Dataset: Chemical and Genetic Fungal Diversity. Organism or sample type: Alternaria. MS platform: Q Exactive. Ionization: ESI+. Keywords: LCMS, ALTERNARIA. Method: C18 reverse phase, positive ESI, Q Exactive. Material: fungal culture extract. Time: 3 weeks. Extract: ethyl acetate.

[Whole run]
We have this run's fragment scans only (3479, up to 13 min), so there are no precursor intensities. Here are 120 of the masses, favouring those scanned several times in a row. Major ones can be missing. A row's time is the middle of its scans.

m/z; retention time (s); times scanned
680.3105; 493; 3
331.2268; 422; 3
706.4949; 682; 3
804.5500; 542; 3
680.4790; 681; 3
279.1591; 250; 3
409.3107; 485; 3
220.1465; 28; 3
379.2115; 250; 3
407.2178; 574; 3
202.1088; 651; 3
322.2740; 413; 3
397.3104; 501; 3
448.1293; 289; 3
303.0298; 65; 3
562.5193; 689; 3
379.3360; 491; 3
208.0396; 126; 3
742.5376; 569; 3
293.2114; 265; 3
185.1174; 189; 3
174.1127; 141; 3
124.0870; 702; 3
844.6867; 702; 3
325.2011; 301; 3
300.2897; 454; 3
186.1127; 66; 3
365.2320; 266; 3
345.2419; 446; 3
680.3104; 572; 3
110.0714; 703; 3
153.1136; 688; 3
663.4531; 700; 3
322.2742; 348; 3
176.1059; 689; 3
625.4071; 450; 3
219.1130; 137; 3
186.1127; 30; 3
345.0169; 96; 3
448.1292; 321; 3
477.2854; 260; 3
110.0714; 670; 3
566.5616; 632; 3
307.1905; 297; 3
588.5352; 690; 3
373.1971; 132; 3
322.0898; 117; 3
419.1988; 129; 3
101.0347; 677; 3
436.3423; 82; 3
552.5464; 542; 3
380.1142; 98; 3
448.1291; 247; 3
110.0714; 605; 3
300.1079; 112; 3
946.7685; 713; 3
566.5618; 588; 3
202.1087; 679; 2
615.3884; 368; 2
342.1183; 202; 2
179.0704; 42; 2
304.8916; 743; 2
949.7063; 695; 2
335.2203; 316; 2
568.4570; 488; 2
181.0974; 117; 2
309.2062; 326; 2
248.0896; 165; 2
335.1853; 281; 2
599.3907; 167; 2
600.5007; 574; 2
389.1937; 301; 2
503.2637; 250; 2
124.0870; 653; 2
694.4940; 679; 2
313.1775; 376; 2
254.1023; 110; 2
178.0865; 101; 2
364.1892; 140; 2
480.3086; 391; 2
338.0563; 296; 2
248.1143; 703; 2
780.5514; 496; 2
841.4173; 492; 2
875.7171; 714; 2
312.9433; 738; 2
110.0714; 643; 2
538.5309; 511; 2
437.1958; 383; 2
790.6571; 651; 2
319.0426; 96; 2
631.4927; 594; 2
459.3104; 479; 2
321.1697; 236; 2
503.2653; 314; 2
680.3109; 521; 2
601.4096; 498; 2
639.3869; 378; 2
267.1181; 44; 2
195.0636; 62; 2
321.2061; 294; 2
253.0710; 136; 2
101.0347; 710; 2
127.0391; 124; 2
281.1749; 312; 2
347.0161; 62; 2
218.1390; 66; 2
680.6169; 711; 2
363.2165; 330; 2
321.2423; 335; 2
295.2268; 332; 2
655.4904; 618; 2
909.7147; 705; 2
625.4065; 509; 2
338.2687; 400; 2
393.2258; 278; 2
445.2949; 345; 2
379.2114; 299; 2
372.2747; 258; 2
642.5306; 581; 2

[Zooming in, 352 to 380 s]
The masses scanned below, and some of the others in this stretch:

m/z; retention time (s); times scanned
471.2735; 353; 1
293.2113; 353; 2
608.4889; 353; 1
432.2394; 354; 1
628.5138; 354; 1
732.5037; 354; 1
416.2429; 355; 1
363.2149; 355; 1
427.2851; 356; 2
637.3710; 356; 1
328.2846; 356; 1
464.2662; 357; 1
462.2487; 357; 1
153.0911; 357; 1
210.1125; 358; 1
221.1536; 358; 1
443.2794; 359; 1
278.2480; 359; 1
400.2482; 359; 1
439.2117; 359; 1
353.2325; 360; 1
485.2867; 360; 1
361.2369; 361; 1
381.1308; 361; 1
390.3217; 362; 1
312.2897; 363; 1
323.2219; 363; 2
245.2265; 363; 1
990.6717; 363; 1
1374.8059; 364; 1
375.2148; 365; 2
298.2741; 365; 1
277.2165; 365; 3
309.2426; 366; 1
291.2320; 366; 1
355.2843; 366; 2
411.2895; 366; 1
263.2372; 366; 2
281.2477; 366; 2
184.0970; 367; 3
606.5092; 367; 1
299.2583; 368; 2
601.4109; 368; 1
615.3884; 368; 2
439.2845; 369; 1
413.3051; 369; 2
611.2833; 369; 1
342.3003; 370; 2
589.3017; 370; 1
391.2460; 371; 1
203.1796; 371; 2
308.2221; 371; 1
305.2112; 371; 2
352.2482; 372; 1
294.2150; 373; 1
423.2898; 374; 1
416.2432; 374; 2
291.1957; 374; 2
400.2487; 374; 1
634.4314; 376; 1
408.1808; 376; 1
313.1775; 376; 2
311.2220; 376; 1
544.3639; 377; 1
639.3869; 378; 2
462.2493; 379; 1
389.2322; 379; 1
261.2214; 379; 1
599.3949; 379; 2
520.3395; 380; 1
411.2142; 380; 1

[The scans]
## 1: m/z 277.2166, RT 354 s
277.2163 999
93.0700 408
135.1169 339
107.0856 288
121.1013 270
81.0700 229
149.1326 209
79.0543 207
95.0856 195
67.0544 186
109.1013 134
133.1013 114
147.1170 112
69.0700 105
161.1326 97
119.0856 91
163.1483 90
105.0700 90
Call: Ion formula C18H29O2+; adduct and structure open.
Annotated peaks: 67.0544 C5H7+; 69.0700 C5H9+; 79.0543 C6H7+; 81.0700 C6H9+; 93.0700 C7H9+; 95.0856 C7H11+; 105.0700 C8H9+; 107.0856 C8H11+; 109.1013 C8H13+; 119.0856 C9H11+; 133.1013 C10H13+; 135.1169 C10H15+; 147.1170 C11H15+; 149.1326 C11H17+; 161.1326 C12H17+; 163.1483 C12H19+; 277.2163 C18H29O2+ (precursor)

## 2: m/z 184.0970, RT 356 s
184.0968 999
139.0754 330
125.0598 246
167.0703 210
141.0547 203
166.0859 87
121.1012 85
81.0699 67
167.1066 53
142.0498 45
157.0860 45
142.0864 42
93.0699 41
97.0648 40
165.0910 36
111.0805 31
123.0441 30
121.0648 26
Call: Ion formula C9H14NO3+; adduct and structure open.
Annotated peaks: 81.0699 C6H9+; 93.0699 C7H9+ (loss of C2H5NO3); 97.0648 C6H9O+ (loss of C3H5NO2); 111.0805 C7H11O+ (loss of C2H3NO2); 121.0648 C8H9O+ (loss of CH5NO2); 123.0441 C7H7O2+ (loss of C2H7NO); 125.0598 C7H9O2+ (loss of C2H5NO); 139.0754 C8H11O2+ (loss of CH3NO); 141.0547 C7H9O3+ (loss of C2H5N); 142.0498 C6H8NO3+ (loss of C3H6); 142.0864 C7H12NO2+ (loss of C2H2O); 157.0860 C8H13O3+ (loss of HCN); 166.0859 C9H12NO2+ (loss of H2O); 167.0703 C9H11O3+ (loss of NH3); 184.0968 C9H14NO3+ (precursor)

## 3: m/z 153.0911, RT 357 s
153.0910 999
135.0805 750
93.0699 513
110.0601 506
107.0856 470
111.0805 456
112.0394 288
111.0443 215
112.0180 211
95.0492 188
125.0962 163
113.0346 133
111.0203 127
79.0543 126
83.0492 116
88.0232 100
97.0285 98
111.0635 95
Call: Ion formula C9H13O2+; adduct and structure open.
Annotated peaks: 79.0543 C6H7+ (loss of C3H6O2); 83.0492 C5H7O+ (loss of C4H6O); 93.0699 C7H9+ (loss of C2H4O2); 95.0492 C6H7O+ (loss of C3H6O); 97.0285 C5H5O2+ (loss of C4H8); 107.0856 C8H11+ (loss of CH2O2); 111.0443 C6H7O2+ (loss of C3H6); 111.0805 C7H11O+ (loss of C2H2O); 125.0962 C8H13O+ (loss of CO); 135.0805 C9H11O+ (loss of H2O); 153.0910 C9H13O2+ (precursor)

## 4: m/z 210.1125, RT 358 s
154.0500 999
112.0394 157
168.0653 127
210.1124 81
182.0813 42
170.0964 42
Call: C11H16NO3+; most likely C11H15NO3 as [M+H]+. No structure assigned.
Annotated peaks: 112.0394 C5H6NO2+ (loss of C6H10O); 154.0500 C7H8NO3+ (loss of C4H8); 168.0653 C8H10NO3+ (loss of C3H6); 182.0813 C9H12NO3+ (loss of C2H4); 210.1124 C11H16NO3+ (precursor)

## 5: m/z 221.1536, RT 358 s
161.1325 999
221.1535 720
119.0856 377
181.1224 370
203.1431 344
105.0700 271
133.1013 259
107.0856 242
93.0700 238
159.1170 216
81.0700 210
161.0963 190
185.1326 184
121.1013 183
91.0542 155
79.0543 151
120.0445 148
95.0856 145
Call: C14H21O2+; most likely C14H20O2 as [M+H]+. No structure assigned.
Annotated peaks: 79.0543 C6H7+; 81.0700 C6H9+; 91.0542 C7H7+; 93.0700 C7H9+; 95.0856 C7H11+; 105.0700 C8H9+; 107.0856 C8H11+; 119.0856 C9H11+; 133.1013 C10H13+ (loss of C4H8O2); 159.1170 C12H15+ (loss of C2H6O2); 161.0963 C11H13O+ (loss of C3H8O); 161.1325 C12H17+ (loss of C2H4O2); 181.1224 C11H17O2+ (loss of C3H4); 185.1326 C14H17+ (loss of 2 H2O); 203.1431 C14H19O+ (loss of H2O); 221.1535 C14H21O2+ (precursor)

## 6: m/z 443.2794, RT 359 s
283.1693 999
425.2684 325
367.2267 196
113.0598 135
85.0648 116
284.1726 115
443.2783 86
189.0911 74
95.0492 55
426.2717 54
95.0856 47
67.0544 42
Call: Ion formula C27H39O5+; adduct and structure open.
Annotated peaks: 67.0544 C5H7+; 85.0648 C5H9O+; 95.0492 C6H7O+; 95.0856 C7H11+; 113.0598 C6H9O2+; 189.0911 C12H13O2+; 283.1693 C19H23O2+; 367.2267 C24H31O3+ (loss of C3H8O2); 425.2684 C27H37O4+ (loss of H2O); 443.2783 C27H39O5+ (precursor)

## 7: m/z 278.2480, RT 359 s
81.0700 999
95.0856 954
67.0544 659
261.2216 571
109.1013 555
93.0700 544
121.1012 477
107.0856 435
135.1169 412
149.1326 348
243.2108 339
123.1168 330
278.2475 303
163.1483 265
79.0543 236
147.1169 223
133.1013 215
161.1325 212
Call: Ion formula C18H32NO+; adduct and structure open.
Annotated peaks: 67.0544 C5H7+; 79.0543 C6H7+; 81.0700 C6H9+; 93.0700 C7H9+; 95.0856 C7H11+; 107.0856 C8H11+; 109.1013 C8H13+; 123.1168 C9H15+; 133.1013 C10H13+; 135.1169 C10H15+; 147.1169 C11H15+; 149.1326 C11H17+; 161.1325 C12H17+; 163.1483 C12H19+; 243.2108 C18H27+ (loss of H2O + NH3); 261.2216 C18H29O+ (loss of NH3); 278.2475 C18H32NO+ (precursor)

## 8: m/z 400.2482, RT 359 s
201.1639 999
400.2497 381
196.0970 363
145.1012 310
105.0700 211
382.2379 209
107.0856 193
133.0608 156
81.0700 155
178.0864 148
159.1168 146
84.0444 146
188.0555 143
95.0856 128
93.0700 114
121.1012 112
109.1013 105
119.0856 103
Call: [M+H]+ of C24H33NO4. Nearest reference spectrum Altersetin, CC=CC=CC1C=CC2CC(C)CCC2C1(C)C(O)=C1C(=O)C(C(C)O)N=C1O; the fit is partial, so an isomer is as likely. The spectrum does not separate it from CC=CC=CC1C=CC2CC(C)CCC2C1(C)C(=O)c1c(O)[nH]c(C(C)O)c1O.
Annotated peaks: 81.0700 C6H9+; 84.0444 C4H6NO+; 93.0700 C7H9+; 95.0856 C7H11+; 105.0700 C8H9+; 107.0856 C8H11+; 109.1013 C8H13+; 119.0856 C9H11+; 145.1012 C11H13+; 159.1168 C12H15+; 178.0864 C10H12NO2+; 196.0970 C10H14NO3+; 201.1639 C15H21+; 382.2379 C24H32NO3+ (loss of H2O); 400.2497 C24H34NO4+ (precursor)

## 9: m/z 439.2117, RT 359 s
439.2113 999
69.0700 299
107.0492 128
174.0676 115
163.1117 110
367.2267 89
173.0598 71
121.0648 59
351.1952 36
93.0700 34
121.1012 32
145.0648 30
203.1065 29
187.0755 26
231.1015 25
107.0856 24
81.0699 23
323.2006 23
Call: Ion formula C26H31O6+; adduct and structure open.
Annotated peaks: 69.0700 C5H9+; 81.0699 C6H9+; 93.0700 C7H9+; 107.0492 C7H7O+; 107.0856 C8H11+; 121.0648 C8H9O+; 145.0648 C10H9O+; 163.1117 C11H15O+; 173.0598 C11H9O2+; 174.0676 C11H10O2+•; 187.0755 C12H11O2+; 203.1065 C13H15O2+; 231.1015 C14H15O3+; 323.2006 C22H27O2+; 351.1952 C23H27O3+ (loss of C3H4O3); 367.2267 C24H31O3+ (loss of C2O3); 439.2113 C26H31O6+ (precursor)

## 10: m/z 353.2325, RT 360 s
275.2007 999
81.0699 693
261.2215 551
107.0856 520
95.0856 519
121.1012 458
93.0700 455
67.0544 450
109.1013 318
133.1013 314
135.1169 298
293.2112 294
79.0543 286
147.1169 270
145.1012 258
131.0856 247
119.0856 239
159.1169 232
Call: C20H33O5+; most likely C20H32O5 as [M+H]+. No structure assigned.
Annotated peaks: 67.0544 C5H7+; 79.0543 C6H7+; 81.0699 C6H9+; 93.0700 C7H9+; 95.0856 C7H11+; 107.0856 C8H11+; 109.1013 C8H13+; 119.0856 C9H11+; 131.0856 C10H11+; 133.1013 C10H13+; 135.1169 C10H15+; 145.1012 C11H13+; 147.1169 C11H15+; 159.1169 C12H15+; 261.2215 C18H29O+ (loss of C2H4O4); 275.2007 C18H27O2+ (loss of C2H6O3); 293.2112 C18H29O3+ (loss of C2H4O2)

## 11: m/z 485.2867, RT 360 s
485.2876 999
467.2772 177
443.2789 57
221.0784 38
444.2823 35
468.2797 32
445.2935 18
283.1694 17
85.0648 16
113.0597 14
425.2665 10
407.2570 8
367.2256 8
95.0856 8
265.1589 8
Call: C27H42NaO6+; most likely C27H42O6 as [M+Na]+. No structure assigned. Class: Steroids and steroid derivatives.
Annotated peaks: 85.0648 C5H9O+; 95.0856 C7H11+; 113.0597 C6H9O2+; 221.0784 C10H14NaO4+; 265.1589 C19H21O+; 283.1694 C19H23O2+; 367.2256 C22H32NaO3+; 425.2665 C25H38NaO4+ (loss of C2H4O2); 443.2789 C27H39O5+; 467.2772 C27H40NaO5+ (loss of H2O); 485.2876 C27H42NaO6+ (precursor)

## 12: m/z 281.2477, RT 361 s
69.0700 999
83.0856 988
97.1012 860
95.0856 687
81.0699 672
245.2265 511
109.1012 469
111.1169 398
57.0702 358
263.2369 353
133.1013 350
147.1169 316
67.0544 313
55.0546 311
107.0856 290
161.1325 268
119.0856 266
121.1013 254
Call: Ion formula C18H33O2+; adduct and structure open.
Annotated peaks: 55.0546 C4H7+; 57.0702 C4H9+; 67.0544 C5H7+; 69.0700 C5H9+; 81.0699 C6H9+; 83.0856 C6H11+; 95.0856 C7H11+; 97.1012 C7H13+; 107.0856 C8H11+; 109.1012 C8H13+; 111.1169 C8H15+; 119.0856 C9H11+; 133.1013 C10H13+; 147.1169 C11H15+; 245.2265 C18H29+ (loss of 2 H2O); 263.2369 C18H31O+ (loss of H2O)

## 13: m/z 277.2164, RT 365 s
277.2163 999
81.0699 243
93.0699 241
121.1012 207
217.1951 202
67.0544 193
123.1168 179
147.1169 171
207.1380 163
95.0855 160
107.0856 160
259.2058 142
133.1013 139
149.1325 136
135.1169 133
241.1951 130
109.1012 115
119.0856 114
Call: Ion formula C18H29O2+; adduct and structure open.
Annotated peaks: 67.0544 C5H7+; 81.0699 C6H9+; 93.0699 C7H9+; 95.0855 C7H11+; 107.0856 C8H11+; 109.1012 C8H13+; 119.0856 C9H11+; 123.1168 C9H15+; 133.1013 C10H13+; 135.1169 C10H15+; 147.1169 C11H15+; 149.1325 C11H17+; 207.1380 C13H19O2+ (loss of C5H10); 217.1951 C16H25+ (loss of C2H4O2); 241.1951 C18H25+ (loss of 2 H2O); 259.2058 C18H27O+ (loss of H2O); 277.2163 C18H29O2+ (precursor)

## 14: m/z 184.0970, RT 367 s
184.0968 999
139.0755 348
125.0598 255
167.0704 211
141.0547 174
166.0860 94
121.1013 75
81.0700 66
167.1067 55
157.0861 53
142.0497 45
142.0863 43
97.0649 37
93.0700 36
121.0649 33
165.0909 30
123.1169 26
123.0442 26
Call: C9H14NO3+; most likely C9H13NO3 as [M+H]+. No structure assigned.
Ranked candidates for C9H13NO3 [M+H]+: 0.20 3-Aipta, CC(=O)C1=C(O)C(C(C)C)NC1=O; 0.80 something else
Annotated peaks: 81.0700 C6H9+; 93.0700 C7H9+ (loss of C2H5NO3); 97.0649 C6H9O+ (loss of C3H5NO2); 121.0649 C8H9O+ (loss of CH5NO2); 123.0442 C7H7O2+ (loss of C2H7NO); 125.0598 C7H9O2+ (loss of C2H5NO); 139.0755 C8H11O2+ (loss of CH3NO); 141.0547 C7H9O3+ (loss of C2H5N); 142.0497 C6H8NO3+ (loss of C3H6); 142.0863 C7H12NO2+ (loss of C2H2O); 157.0861 C8H13O3+ (loss of HCN); 166.0860 C9H12NO2+ (loss of H2O); 167.0704 C9H11O3+ (loss of NH3); 184.0968 C9H14NO3+ (precursor)

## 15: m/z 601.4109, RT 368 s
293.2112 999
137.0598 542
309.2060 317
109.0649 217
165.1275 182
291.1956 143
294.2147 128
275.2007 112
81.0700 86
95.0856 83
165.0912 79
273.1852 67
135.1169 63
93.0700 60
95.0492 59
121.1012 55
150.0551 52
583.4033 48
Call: Best ion formula, uncertain: C36H57O7+.
Annotated peaks: 81.0700 C6H9+; 93.0700 C7H9+; 95.0492 C6H7O+; 95.0856 C7H11+; 109.0649 C7H9O+; 135.1169 C10H15+; 137.0598 C8H9O2+; 165.0912 C10H13O2+; 165.1275 C11H17O+; 273.1852 C18H25O2+; 275.2007 C18H27O2+; 291.1956 C18H27O3+; 293.2112 C18H29O3+; 309.2060 C18H29O4+

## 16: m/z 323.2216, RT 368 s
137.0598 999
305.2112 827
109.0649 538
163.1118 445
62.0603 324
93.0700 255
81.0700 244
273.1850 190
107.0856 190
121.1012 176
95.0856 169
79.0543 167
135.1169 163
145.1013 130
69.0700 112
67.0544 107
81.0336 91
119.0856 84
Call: Ion formula C19H31O4+; adduct and structure open.
Annotated peaks: 67.0544 C5H7+; 69.0700 C5H9+; 79.0543 C6H7+; 81.0336 C5H5O+; 81.0700 C6H9+; 93.0700 C7H9+; 95.0856 C7H11+; 107.0856 C8H11+; 109.0649 C7H9O+; 119.0856 C9H11+; 135.1169 C10H15+; 137.0598 C8H9O2+; 145.1013 C11H13+; 163.1118 C11H15O+; 273.1850 C18H25O2+; 305.2112 C19H29O3+ (loss of H2O)

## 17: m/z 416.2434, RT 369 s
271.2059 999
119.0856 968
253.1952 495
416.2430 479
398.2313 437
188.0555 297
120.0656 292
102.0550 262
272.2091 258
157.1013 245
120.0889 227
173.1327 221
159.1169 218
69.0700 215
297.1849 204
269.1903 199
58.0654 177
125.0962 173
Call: Ion formula C24H34NO5+; adduct and structure open.
Annotated peaks: 58.0654 C3H8N+; 69.0700 C5H9+; 102.0550 C4H8NO2+; 119.0856 C9H11+; 120.0656 C4H10NO3+; 125.0962 C8H13O+; 157.1013 C12H13+; 159.1169 C12H15+; 173.1327 C13H17+; 188.0555 C7H10NO5+; 253.1952 C19H25+; 269.1903 C19H25O+; 271.2059 C19H27O+; 297.1849 C20H25O2+; 416.2430 C24H34NO5+ (precursor)

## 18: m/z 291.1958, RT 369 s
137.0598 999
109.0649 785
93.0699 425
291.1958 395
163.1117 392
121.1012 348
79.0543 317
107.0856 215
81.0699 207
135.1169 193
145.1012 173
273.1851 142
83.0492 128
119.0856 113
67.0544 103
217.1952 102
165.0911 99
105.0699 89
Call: Ion formula C18H27O3+; adduct and structure open.
Annotated peaks: 67.0544 C5H7+; 79.0543 C6H7+; 81.0699 C6H9+; 83.0492 C5H7O+; 93.0699 C7H9+; 105.0699 C8H9+; 107.0856 C8H11+; 109.0649 C7H9O+; 119.0856 C9H11+; 135.1169 C10H15+; 137.0598 C8H9O2+; 145.1012 C11H13+; 163.1117 C11H15O+; 165.0911 C10H13O2+; 217.1952 C16H25+ (loss of C2H2O3); 273.1851 C18H25O2+ (loss of H2O); 291.1958 C18H27O3+ (precursor)

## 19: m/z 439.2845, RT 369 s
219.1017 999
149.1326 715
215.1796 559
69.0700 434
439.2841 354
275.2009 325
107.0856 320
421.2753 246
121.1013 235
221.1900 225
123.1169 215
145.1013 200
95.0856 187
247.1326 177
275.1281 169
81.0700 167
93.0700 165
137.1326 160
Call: Ion formula C28H39O4+; adduct and structure open.
Annotated peaks: 69.0700 C5H9+; 81.0700 C6H9+; 93.0700 C7H9+; 95.0856 C7H11+; 107.0856 C8H11+; 123.1169 C9H15+; 137.1326 C10H17+; 145.1013 C11H13+; 149.1326 C11H17+; 215.1796 C16H23+; 219.1017 C13H15O3+; 221.1900 C15H25O+; 247.1326 C15H19O3+; 275.1281 C16H19O4+; 275.2009 C18H27O2+; 421.2753 C28H37O3+ (loss of H2O); 439.2841 C28H39O4+ (precursor)

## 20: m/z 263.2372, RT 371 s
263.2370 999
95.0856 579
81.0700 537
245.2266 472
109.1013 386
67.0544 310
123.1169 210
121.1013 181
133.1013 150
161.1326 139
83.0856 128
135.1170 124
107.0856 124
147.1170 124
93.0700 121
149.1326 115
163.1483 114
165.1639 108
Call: Ion formula C18H31O+; adduct and structure open. Class: Fatty Acyls.
Annotated peaks: 67.0544 C5H7+; 81.0700 C6H9+; 83.0856 C6H11+; 93.0700 C7H9+; 95.0856 C7H11+; 107.0856 C8H11+; 109.1013 C8H13+; 123.1169 C9H15+; 133.1013 C10H13+; 135.1170 C10H15+; 147.1170 C11H15+; 149.1326 C11H17+; 161.1326 C12H17+; 163.1483 C12H19+; 165.1639 C12H21+ (loss of C6H10O); 245.2266 C18H29+ (loss of H2O); 263.2370 C18H31O+ (precursor)

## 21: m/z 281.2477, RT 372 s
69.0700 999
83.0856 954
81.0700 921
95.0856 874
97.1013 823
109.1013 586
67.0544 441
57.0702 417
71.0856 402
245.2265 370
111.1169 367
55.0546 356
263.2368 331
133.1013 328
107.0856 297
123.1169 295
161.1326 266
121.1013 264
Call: Ion formula C18H33O2+; adduct and structure open.
Annotated peaks: 55.0546 C4H7+; 57.0702 C4H9+; 67.0544 C5H7+; 69.0700 C5H9+; 71.0856 C5H11+; 81.0700 C6H9+; 83.0856 C6H11+; 95.0856 C7H11+; 97.1013 C7H13+; 107.0856 C8H11+; 109.1013 C8H13+; 111.1169 C8H15+; 123.1169 C9H15+; 133.1013 C10H13+; 245.2265 C18H29+ (loss of 2 H2O); 263.2368 C18H31O+ (loss of H2O)

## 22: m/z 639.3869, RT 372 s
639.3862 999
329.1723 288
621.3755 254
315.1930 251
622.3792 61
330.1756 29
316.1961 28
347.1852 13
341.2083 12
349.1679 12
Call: C36H56NaO8+; most likely C36H56O8 as [M+Na]+. No structure assigned.
Annotated peaks: 315.1930 C18H28NaO3+; 329.1723 C18H26NaO4+; 341.2083 C20H30NaO3+; 347.1852 C20H27O5+; 621.3755 C36H54NaO7+ (loss of H2O); 639.3862 C36H56NaO8+ (precursor)

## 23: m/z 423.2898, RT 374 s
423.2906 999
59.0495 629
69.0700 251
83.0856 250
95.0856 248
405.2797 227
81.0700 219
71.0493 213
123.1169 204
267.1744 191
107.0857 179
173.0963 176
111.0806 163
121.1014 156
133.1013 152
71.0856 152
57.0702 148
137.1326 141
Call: Best ion formula, uncertain: C28H39O3+.
Annotated peaks: 57.0702 C4H9+; 59.0495 C3H7O+; 69.0700 C5H9+; 71.0493 C4H7O+; 71.0856 C5H11+; 81.0700 C6H9+; 83.0856 C6H11+; 95.0856 C7H11+; 107.0857 C8H11+; 111.0806 C7H11O+; 123.1169 C9H15+; 133.1013 C10H13+; 137.1326 C10H17+; 173.0963 C12H13O+; 267.1744 C19H23O+; 405.2797 C28H37O2+ (loss of H2O); 423.2906 C28H39O3+ (precursor)

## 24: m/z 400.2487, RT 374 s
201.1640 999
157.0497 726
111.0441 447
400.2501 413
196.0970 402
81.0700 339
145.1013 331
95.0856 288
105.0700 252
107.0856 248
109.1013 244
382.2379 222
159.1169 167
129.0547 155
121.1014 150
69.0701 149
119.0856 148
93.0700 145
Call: C24H34NO4+; most likely C24H33NO4 as [M+H]+. No structure assigned.
Ranked candidates for C24H33NO4 [M+H]+: 0.19 Altersetin, CC=CC=CC1C=CC2CC(C)CCC2C1(C)C(O)=C1C(=O)NC(C(C)O)C1=O; 0.12 CC=CC=CC1C=CC2CC(C)CCC2C1(C)C(O)=C1C(=O)C(CO)N(C)C1=O; 0.69 something else
Annotated peaks: 69.0701 C5H9+; 81.0700 C6H9+; 93.0700 C7H9+; 95.0856 C7H11+; 105.0700 C8H9+; 107.0856 C8H11+; 109.1013 C8H13+; 111.0441 C6H7O2+; 119.0856 C9H11+; 129.0547 C6H9O3+; 145.1013 C11H13+; 157.0497 C7H9O4+; 159.1169 C12H15+; 196.0970 C10H14NO3+; 201.1640 C15H21+; 382.2379 C24H32NO3+ (loss of H2O); 400.2501 C24H34NO4+ (precursor)

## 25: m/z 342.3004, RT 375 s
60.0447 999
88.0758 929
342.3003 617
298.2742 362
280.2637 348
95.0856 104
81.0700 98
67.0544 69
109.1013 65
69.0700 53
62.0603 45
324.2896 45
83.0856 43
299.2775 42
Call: Best ion formula, uncertain: C20H40NO3+.
Annotated peaks: 60.0447 C2H6NO+; 62.0603 C2H8NO+; 67.0544 C5H7+; 69.0700 C5H9+; 81.0700 C6H9+; 83.0856 C6H11+; 88.0758 C4H10NO+; 95.0856 C7H11+; 109.1013 C8H13+; 280.2637 C18H34NO+ (loss of C2H6O2); 298.2742 C18H36NO2+ (loss of C2H4O); 324.2896 C20H38NO2+ (loss of H2O); 342.3003 C20H40NO3+ (precursor)

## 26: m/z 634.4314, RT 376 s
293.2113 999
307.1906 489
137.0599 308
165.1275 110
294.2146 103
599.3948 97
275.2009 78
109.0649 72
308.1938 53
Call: Comes out with scan 22, and the two masses fit one molecule, C36H56O8, as [M+Na]+ there and [M+NH4]+ here. So this ion is probably C36H60NO8+.
Annotated peaks: 109.0649 C7H9O+; 137.0599 C8H9O2+; 165.1275 C11H17O+; 275.2009 C18H27O2+; 293.2113 C18H29O3+; 307.1906 C18H27O4+; 599.3948 C36H55O7+ (loss of H2O + NH3)

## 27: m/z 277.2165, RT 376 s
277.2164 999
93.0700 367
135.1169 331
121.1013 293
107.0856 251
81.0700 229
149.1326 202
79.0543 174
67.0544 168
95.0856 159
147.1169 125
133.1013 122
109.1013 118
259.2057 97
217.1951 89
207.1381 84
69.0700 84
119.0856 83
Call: Ion formula C18H29O2+; adduct and structure open.
Annotated peaks: 67.0544 C5H7+; 69.0700 C5H9+; 79.0543 C6H7+; 81.0700 C6H9+; 93.0700 C7H9+; 95.0856 C7H11+; 107.0856 C8H11+; 109.1013 C8H13+; 119.0856 C9H11+; 133.1013 C10H13+; 135.1169 C10H15+; 147.1169 C11H15+; 149.1326 C11H17+; 207.1381 C13H19O2+ (loss of C5H10); 217.1951 C16H25+ (loss of C2H4O2); 259.2057 C18H27O+ (loss of H2O); 277.2164 C18H29O2+ (precursor)

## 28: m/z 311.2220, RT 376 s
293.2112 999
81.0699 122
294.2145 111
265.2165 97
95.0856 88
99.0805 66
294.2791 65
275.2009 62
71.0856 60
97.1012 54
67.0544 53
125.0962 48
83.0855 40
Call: Ion formula C18H31O4+; adduct and structure open.
Annotated peaks: 67.0544 C5H7+; 71.0856 C5H11+; 81.0699 C6H9+; 83.0855 C6H11+; 95.0856 C7H11+; 97.1012 C7H13+; 99.0805 C6H11O+; 125.0962 C8H13O+; 265.2165 C17H29O2+ (loss of CH2O2); 275.2009 C18H27O2+ (loss of 2 H2O); 293.2112 C18H29O3+ (loss of H2O)

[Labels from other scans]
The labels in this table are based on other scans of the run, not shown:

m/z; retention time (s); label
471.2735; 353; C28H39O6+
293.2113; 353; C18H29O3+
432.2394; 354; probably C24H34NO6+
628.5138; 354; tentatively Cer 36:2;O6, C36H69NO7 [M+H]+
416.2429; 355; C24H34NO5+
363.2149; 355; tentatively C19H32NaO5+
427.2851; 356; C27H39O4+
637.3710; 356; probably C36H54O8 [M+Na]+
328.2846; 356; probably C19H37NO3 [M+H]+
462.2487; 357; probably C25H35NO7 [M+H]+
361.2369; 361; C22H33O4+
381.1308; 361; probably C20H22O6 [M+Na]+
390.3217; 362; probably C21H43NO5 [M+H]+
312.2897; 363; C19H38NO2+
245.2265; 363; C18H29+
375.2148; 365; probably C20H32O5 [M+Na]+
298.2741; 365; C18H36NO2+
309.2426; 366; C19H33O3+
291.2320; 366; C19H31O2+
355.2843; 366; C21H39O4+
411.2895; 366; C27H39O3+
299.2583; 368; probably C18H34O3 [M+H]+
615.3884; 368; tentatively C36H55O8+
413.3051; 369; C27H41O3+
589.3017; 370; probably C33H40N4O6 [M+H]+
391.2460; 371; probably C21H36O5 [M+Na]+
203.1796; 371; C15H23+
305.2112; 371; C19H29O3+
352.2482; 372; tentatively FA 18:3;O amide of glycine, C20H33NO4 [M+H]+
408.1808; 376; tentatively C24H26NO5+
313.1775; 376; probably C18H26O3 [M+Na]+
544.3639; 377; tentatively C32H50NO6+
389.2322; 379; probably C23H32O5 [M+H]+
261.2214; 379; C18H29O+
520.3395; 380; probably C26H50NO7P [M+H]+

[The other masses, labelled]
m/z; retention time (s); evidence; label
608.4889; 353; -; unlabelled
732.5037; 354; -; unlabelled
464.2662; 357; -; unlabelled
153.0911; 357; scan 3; C9H13O2+
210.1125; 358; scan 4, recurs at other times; probably C11H15NO3 [M+H]+ (perhaps background, or a peak's tail)
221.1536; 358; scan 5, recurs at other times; probably C14H20O2 [M+H]+ (perhaps background, or a peak's tail)
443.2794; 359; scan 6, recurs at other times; C27H39O5+ (perhaps background, or a peak's tail)
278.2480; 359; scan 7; C18H32NO+
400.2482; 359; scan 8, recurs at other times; tentatively Altersetin or an isomer, C24H33NO4 [M+H]+ (perhaps background, or a peak's tail)
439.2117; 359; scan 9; C26H31O6+
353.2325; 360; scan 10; probably C20H32O5 [M+H]+
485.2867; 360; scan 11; probably C27H42O6 [M+Na]+
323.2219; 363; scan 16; C19H31O4+
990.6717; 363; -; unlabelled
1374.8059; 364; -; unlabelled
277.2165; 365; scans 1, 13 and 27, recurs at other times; C18H29O2+ (perhaps background, or a peak's tail)
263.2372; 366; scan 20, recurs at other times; C18H31O+ (perhaps background, or a peak's tail)
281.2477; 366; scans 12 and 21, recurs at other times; C18H33O2+ (perhaps background, or a peak's tail)
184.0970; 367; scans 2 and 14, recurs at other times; probably C9H13NO3 [M+H]+ (perhaps background, or a peak's tail)
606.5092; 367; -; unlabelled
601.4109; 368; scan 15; tentatively C36H57O7+
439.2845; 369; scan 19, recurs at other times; C28H39O4+ (perhaps background, or a peak's tail)
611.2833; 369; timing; probably [M+Na]+ of the molecule that gives 589.3017 (C33H40N4O6)
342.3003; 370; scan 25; tentatively C20H40NO3+
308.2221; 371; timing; probably [M+NH4]+ of the molecule that gives 313.1775 (C18H26O3)
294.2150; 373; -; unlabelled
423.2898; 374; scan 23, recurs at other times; tentatively C28H39O3+ (perhaps background, or a peak's tail)
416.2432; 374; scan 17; C24H34NO5+
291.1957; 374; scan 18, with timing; probably [M+H]+ of the molecule that gives 313.1775 (C18H26O3)
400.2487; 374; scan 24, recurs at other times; probably C24H33NO4 [M+H]+ (perhaps background, or a peak's tail)
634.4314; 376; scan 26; probably C36H56O8 [M+NH4]+
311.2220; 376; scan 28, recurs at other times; C18H31O4+ (perhaps background, or a peak's tail)
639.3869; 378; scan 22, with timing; probably [M+Na]+ of the molecule that gives 634.4314 (C36H56O8)
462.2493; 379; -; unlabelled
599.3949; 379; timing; probably [M+H-H2O]+ of the molecule that gives 634.4314 (C36H56O8)
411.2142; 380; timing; probably [M+Na]+ of the molecule that gives 389.2322 (C23H32O5)

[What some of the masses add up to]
- At 370 s, 2 masses probably come from one molecule, C33H40N4O6: 589.3017 [M+H]+ and 611.2833 [M+Na]+.
- At 376 s, 3 masses probably come from one molecule, C36H56O8: 634.4314 [M+NH4]+, 639.3869 [M+Na]+ and 599.3949 [M+H-H2O]+.
- At 376 s, 3 masses probably come from one molecule, C18H26O3: 313.1775 [M+Na]+, 291.1957 [M+H]+ and 308.2221 [M+NH4]+.
- At 379 s, 2 masses probably come from one molecule, C23H32O5: 389.2322 [M+H]+ and 411.2142 [M+Na]+.